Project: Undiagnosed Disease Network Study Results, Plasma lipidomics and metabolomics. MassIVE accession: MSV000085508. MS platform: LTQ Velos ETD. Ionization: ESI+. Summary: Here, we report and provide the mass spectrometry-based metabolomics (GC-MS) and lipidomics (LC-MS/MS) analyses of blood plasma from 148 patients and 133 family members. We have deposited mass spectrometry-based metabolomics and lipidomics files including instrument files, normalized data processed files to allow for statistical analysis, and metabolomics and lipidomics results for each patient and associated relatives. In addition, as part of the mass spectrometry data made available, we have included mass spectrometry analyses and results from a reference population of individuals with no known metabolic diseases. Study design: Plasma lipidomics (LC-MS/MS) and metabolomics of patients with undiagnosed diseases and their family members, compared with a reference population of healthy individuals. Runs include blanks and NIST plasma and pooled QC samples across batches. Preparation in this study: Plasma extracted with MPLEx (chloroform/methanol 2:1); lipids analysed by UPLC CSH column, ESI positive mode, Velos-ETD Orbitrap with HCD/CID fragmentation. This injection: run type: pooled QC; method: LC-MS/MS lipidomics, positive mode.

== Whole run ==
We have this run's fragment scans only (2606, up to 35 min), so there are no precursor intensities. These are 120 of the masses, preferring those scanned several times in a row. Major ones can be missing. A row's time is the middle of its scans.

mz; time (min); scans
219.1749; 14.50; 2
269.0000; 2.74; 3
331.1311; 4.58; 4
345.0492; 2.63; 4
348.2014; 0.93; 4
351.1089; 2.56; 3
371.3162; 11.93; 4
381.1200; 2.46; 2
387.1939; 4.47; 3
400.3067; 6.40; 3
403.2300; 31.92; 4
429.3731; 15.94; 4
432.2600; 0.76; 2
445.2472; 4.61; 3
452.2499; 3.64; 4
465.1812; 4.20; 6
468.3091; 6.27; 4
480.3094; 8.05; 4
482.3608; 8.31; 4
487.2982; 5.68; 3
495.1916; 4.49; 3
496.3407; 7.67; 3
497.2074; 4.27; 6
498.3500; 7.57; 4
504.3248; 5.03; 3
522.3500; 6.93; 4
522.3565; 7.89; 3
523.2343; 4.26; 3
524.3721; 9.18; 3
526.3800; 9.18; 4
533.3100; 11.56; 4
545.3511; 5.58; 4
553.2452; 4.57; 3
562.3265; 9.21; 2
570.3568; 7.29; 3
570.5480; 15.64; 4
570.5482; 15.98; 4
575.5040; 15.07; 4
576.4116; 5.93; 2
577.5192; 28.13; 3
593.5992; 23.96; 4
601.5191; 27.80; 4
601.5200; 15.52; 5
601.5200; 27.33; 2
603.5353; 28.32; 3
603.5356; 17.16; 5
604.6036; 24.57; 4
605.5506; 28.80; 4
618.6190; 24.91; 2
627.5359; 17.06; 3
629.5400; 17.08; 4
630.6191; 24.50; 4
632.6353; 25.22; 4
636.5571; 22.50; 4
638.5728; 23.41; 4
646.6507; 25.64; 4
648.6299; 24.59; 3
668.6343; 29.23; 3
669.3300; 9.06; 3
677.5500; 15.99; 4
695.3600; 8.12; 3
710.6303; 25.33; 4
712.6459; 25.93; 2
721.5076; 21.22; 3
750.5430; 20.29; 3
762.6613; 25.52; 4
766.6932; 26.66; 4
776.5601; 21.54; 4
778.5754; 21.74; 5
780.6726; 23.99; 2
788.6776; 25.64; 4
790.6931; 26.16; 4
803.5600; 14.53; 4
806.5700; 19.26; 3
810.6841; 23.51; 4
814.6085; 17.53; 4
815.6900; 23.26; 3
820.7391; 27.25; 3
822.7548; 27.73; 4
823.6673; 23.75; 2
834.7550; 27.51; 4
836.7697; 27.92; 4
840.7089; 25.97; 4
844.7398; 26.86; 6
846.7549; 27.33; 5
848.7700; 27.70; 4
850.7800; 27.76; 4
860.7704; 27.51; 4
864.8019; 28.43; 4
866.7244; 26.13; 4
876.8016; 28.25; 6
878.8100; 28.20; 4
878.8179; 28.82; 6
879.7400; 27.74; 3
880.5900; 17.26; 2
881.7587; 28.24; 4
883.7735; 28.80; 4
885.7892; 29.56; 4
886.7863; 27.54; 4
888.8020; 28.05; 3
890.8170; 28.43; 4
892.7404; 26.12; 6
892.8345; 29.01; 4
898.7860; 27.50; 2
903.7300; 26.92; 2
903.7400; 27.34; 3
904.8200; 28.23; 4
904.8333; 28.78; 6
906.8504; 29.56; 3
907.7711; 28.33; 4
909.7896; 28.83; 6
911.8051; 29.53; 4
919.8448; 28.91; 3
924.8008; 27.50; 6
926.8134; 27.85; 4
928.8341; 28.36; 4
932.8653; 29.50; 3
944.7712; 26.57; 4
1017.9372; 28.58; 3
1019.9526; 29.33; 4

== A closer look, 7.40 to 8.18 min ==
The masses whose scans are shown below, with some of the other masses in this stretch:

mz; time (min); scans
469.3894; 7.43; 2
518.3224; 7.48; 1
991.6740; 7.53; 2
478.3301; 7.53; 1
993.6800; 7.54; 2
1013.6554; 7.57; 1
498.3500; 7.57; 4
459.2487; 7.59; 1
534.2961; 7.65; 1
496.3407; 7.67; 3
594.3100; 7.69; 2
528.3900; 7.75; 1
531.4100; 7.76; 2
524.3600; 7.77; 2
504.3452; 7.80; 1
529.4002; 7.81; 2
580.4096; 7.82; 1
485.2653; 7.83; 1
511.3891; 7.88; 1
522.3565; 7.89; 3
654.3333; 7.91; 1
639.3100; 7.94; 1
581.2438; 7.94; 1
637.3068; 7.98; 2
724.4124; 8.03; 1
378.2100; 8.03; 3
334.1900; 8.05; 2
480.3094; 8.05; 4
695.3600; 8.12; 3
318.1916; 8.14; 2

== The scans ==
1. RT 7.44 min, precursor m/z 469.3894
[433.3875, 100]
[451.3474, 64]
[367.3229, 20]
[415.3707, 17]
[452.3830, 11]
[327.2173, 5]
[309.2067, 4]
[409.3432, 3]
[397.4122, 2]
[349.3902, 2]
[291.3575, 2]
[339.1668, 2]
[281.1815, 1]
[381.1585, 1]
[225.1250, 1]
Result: Best ion formula, uncertain: C28H53O5+. This scan alone may not settle the call.

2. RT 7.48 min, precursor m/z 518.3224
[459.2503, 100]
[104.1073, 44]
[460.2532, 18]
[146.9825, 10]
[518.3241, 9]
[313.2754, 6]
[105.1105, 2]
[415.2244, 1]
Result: Probably LPC 16:0, C24H50NO7P, as [M+Na]+. Confidence 0.72.
Peaks: 518.3241: precursor | 459.2503: C21H41NaO7P+ | 313.2754: C19H37O3+ | 146.9825: C2H5NaO4P+ | 104.1073: C5H14NO+

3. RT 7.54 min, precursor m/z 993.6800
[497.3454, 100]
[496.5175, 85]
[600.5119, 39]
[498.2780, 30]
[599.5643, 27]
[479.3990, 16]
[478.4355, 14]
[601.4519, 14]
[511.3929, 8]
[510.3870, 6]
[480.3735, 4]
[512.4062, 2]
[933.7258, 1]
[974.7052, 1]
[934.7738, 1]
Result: Ion formula C48H101N2O14P2+; adduct and structure open. The selected precursor is its M+2 isotope peak. Confidence 0.93.

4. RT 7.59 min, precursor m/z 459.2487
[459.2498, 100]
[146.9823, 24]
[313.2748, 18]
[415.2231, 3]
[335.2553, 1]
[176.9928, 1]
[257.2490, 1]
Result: [M+Na]+ of C21H41O7P; a weak lead is C=COP(=O)(O)OCC(O)COC(=O)CCCCCCCCCCCCCCC or something close to it. Confidence 0.51. Likely class: Glycerophospholipids.
Peaks: 459.2498: precursor | 415.2231: C19H37NaO6P+ | 313.2748: C19H37O3+ | 146.9823: C2H5NaO4P+
Ranked candidates for C21H41O7P [M+Na]+: 25% C=COP(=O)(O)OCC(O)COC(=O)CCCCCCCCCCCCCCC | 10% CCCCCCCCCCCCCCCC(=O)OCC(O)COP1(=O)OCCO1 (in silico) | 65% other

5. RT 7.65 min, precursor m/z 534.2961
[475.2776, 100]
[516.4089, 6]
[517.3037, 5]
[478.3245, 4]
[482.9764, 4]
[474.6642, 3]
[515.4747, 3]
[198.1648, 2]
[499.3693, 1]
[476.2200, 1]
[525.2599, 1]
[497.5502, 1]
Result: Ion formula C24H50KNO7P+; adduct and structure open. This scan alone may not settle the call. Much of the strong signal is not assigned to this ion.

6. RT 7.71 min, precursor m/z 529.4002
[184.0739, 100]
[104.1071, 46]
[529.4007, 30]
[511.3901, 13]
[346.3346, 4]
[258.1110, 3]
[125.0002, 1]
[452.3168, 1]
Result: Neutral losses: H2O to 511.3901. Low-mass fragments fit 104.1071 C5H14NO+. Often a marker: 104.1071 (choline); isomers are possible. Tentative formulas, best first: C25H58N2O7P+, score 0.21. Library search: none.

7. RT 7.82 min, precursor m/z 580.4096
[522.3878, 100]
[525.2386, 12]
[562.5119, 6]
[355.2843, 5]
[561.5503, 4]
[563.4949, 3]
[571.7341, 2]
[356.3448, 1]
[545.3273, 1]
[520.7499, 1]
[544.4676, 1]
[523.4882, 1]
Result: Best ion formula, uncertain: C28H59N3O7P+. This scan alone may not settle the call.

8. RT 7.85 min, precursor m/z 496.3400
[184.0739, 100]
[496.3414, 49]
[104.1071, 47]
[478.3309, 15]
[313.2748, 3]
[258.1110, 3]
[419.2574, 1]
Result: LPC 16:0, C24H50NO7P, [M+H]+; lysophosphatidylcholine by its class-specific fragments.
Peaks: 496.3414: precursor | 478.3309: C24H49NO6P+ | 184.0739: C5H15NO4P+ | 104.1071: C5H14NO+

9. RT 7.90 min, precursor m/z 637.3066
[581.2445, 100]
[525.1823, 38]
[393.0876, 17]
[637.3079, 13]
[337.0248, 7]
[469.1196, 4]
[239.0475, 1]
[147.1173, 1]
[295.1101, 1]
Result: Best ion formula, uncertain: C33H51O8P2+. Another ion of the same compound would help confirm this. Confidence 0.71.
Peaks: 637.3079: precursor | 581.2445: C29H43O8P2+ | 525.1823: C25H35O8P2+ | 469.1196: C21H27O8P2+ | 393.0876: C15H23O8P2+ | 337.0248: C11H15O8P2+

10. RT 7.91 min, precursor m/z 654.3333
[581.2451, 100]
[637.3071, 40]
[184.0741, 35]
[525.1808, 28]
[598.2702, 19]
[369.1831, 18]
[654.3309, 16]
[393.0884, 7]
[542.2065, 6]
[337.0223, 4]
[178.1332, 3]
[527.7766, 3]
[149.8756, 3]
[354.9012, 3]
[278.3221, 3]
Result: Best ion formula, uncertain: C33H54NO8P2+. Confidence 0.58.
Peaks: 654.3309: precursor | 637.3071: C33H51O8P2+ | 598.2702: C29H46NO8P2+ | 581.2451: C29H43O8P2+ | 542.2065: C25H38NO8P2+ | 525.1808: C25H35O8P2+ | 393.0884: C15H23O8P2+ | 369.1831: C19H30O5P+ | 184.0741: C5H15NO4P+

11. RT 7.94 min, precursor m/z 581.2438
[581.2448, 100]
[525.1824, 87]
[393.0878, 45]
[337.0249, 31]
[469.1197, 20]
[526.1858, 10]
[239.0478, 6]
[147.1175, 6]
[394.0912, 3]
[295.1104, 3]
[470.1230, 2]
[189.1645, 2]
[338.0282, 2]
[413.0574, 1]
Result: Neutral losses: C4H8 to 525.1824. Low-mass fragments fit 147.1175 C11H15+. Formula: undetermined. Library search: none.

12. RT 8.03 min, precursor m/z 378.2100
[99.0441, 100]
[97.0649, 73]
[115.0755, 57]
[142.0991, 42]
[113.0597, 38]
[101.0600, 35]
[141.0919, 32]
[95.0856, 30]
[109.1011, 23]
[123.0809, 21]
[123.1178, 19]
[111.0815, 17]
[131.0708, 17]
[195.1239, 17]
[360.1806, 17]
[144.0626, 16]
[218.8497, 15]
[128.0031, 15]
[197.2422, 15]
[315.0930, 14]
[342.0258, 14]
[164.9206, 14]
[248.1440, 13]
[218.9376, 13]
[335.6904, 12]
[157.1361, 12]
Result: Low-mass fragments fit 141.0919 C8H13O2+, 131.0708 C6H11O3+, 123.1178 C9H15+, 123.0809 C8H11O+, 115.0755 C6H11O2+, 109.1011 C8H13+, 101.0600 C5H9O2+, 97.0649 C6H9O+, 95.0856 C7H11+. Formula: undetermined. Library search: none.

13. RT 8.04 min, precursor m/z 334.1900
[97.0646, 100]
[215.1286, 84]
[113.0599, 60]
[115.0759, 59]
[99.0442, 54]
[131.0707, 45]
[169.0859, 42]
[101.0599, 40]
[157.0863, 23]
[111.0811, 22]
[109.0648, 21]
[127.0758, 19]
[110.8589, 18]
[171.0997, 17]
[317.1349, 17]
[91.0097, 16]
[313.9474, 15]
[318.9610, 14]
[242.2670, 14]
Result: Low-mass fragments fit 157.0863 C8H13O3+, 131.0707 C6H11O3+, 127.0758 C7H11O2+, 115.0759 C6H11O2+, 113.0599 C6H9O2+, 111.0811 C7H11O+, 101.0599 C5H9O2+, 99.0442 C5H7O2+. Formula: undetermined. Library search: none.

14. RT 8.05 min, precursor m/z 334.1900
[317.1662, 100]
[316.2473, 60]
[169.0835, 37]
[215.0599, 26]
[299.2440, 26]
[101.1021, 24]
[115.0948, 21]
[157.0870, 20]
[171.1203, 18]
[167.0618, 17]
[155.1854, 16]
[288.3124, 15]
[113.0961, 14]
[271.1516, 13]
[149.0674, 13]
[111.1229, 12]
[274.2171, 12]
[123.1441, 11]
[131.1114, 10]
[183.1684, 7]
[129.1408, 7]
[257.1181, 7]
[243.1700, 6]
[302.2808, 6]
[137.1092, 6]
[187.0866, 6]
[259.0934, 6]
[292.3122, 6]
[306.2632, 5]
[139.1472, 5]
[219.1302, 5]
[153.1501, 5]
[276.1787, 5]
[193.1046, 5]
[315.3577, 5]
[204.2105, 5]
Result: Neutral losses: C8H13NO5 to 131.1114. Low-mass fragments fit 157.0870 C8H13O3+. Formula: undetermined. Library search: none.

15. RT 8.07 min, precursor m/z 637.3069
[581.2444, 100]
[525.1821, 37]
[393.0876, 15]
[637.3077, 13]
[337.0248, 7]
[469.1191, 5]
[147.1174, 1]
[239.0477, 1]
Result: Best ion formula, uncertain: C33H51O8P2+. Another ion of the same compound would help confirm this. Confidence 0.75.
Peaks: 637.3077: precursor | 581.2444: C29H43O8P2+ | 525.1821: C25H35O8P2+ | 469.1191: C21H27O8P2+ | 393.0876: C15H23O8P2+ | 337.0248: C11H15O8P2+

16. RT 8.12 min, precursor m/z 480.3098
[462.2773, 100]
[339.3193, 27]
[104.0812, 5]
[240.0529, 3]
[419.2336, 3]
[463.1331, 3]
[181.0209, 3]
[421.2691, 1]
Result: Best ion formula, uncertain: C23H47NO7P+. This scan alone may not settle the call. Confidence 0.68.

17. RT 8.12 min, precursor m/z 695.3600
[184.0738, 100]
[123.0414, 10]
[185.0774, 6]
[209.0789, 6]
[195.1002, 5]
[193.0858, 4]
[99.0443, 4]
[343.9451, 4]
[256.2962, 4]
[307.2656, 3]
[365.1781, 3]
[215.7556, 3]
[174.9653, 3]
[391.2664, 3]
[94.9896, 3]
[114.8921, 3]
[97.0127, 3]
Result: Best ion formula, uncertain: C35H57N2O8P2+. Another ion of the same compound would help confirm this. Confidence 0.56.
Peaks: 193.0858: C11H13O3+ | 184.0738: C5H15NO4P+

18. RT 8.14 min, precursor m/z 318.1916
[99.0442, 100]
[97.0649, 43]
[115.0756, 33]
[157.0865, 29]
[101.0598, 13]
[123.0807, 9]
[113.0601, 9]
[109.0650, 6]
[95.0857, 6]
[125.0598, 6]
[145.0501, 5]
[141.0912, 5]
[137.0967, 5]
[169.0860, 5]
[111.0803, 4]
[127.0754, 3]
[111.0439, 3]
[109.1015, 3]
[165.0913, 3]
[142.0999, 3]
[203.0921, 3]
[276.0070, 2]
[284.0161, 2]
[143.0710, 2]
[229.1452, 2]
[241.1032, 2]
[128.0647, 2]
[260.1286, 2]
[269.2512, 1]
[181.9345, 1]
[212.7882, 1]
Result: Ion C15H28NO6+, likely [M+NH4]+ of C15H24O6; structure open. Confidence 0.88.
Peaks: 169.0860: C9H13O3+ | 157.0865: C8H13O3+ | 145.0501: C6H9O4+ | 141.0912: C8H13O2+ | 137.0967: C9H13O+ | 125.0598: C7H9O2+ | 123.0807: C8H11O+ | 115.0756: C6H11O2+ | 113.0601: C6H9O2+ | 111.0803: C7H11O+ | 109.0650: C7H9O+ | 101.0598: C5H9O2+ | 99.0442: C5H7O2+ | 97.0649: C6H9O+ | 95.0857: C7H11+
Ranked candidates for C15H24O6 [M+NH4]+: 11% CC=COC1C(C2COC(C)(C)O2)OC2OC(C)(C)OC21 | 89% other

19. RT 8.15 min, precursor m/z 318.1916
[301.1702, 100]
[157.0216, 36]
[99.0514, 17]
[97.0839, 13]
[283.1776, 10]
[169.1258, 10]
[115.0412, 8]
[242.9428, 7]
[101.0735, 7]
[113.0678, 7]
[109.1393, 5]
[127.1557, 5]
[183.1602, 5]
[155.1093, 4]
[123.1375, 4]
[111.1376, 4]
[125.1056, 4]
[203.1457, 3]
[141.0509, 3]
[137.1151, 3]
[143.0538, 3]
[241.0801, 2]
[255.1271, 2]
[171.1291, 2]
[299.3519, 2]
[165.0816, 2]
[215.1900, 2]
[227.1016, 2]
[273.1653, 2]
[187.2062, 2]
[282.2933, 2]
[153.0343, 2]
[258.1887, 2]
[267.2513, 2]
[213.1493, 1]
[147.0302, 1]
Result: Ion formula C15H28NO6+; adduct and structure open. This scan alone may not settle the call. Much of the strong signal is not assigned to this ion.

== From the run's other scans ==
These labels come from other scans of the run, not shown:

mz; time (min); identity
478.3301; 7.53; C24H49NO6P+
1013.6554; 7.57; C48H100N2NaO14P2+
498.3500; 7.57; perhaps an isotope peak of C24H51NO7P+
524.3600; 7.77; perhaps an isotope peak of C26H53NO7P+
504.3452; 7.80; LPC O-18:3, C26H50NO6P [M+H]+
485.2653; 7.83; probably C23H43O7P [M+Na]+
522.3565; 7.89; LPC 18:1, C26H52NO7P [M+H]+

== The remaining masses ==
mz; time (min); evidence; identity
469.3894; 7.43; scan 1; tentatively C28H53O5+
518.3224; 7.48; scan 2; likely LPC 16:0, C24H50NO7P [M+Na]+
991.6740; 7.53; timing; probably [2M+H]+ of the molecule that gives 518.3224 (likely LPC 16:0)
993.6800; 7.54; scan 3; perhaps an isotope peak of C48H101N2O14P2+
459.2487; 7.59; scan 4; tentatively C=COP(=O)(O)OCC(O)COC(=O)CCCCCCCCCCCCCCC or an isomer, C21H41O7P [M+Na]+
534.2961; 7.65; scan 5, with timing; probably [M+K]+ of the molecule that gives 496.3407 (LPC 16:0)
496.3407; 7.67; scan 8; LPC 16:0, C24H50NO7P [M+H]+
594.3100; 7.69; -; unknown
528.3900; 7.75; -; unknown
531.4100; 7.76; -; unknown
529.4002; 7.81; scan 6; unknown
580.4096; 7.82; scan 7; tentatively C28H59N3O7P+
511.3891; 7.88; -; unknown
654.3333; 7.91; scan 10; tentatively C33H54NO8P2+
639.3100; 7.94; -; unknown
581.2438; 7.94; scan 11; unknown
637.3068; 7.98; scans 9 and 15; tentatively C33H51O8P2+
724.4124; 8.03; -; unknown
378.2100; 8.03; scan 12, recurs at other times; unknown (perhaps background, or a peak's tail)
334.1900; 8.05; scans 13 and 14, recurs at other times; unknown (perhaps background, or a peak's tail)
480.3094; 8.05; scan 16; tentatively C23H47NO7P+
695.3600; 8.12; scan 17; tentatively C35H57N2O8P2+
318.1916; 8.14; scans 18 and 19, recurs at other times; probably C15H24O6 [M+NH4]+ (perhaps background, or a peak's tail)

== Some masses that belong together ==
- At 7.48 min, 2 masses probably come from one molecule, likely LPC 16:0 (C24H50NO7P): 518.3224 [M+Na]+ and 991.6740 [2M+H]+.
- At 7.67 min, 2 masses probably come from one molecule, LPC 16:0 (C24H50NO7P): 496.3407 [M+H]+ and 534.2961 [M+K]+.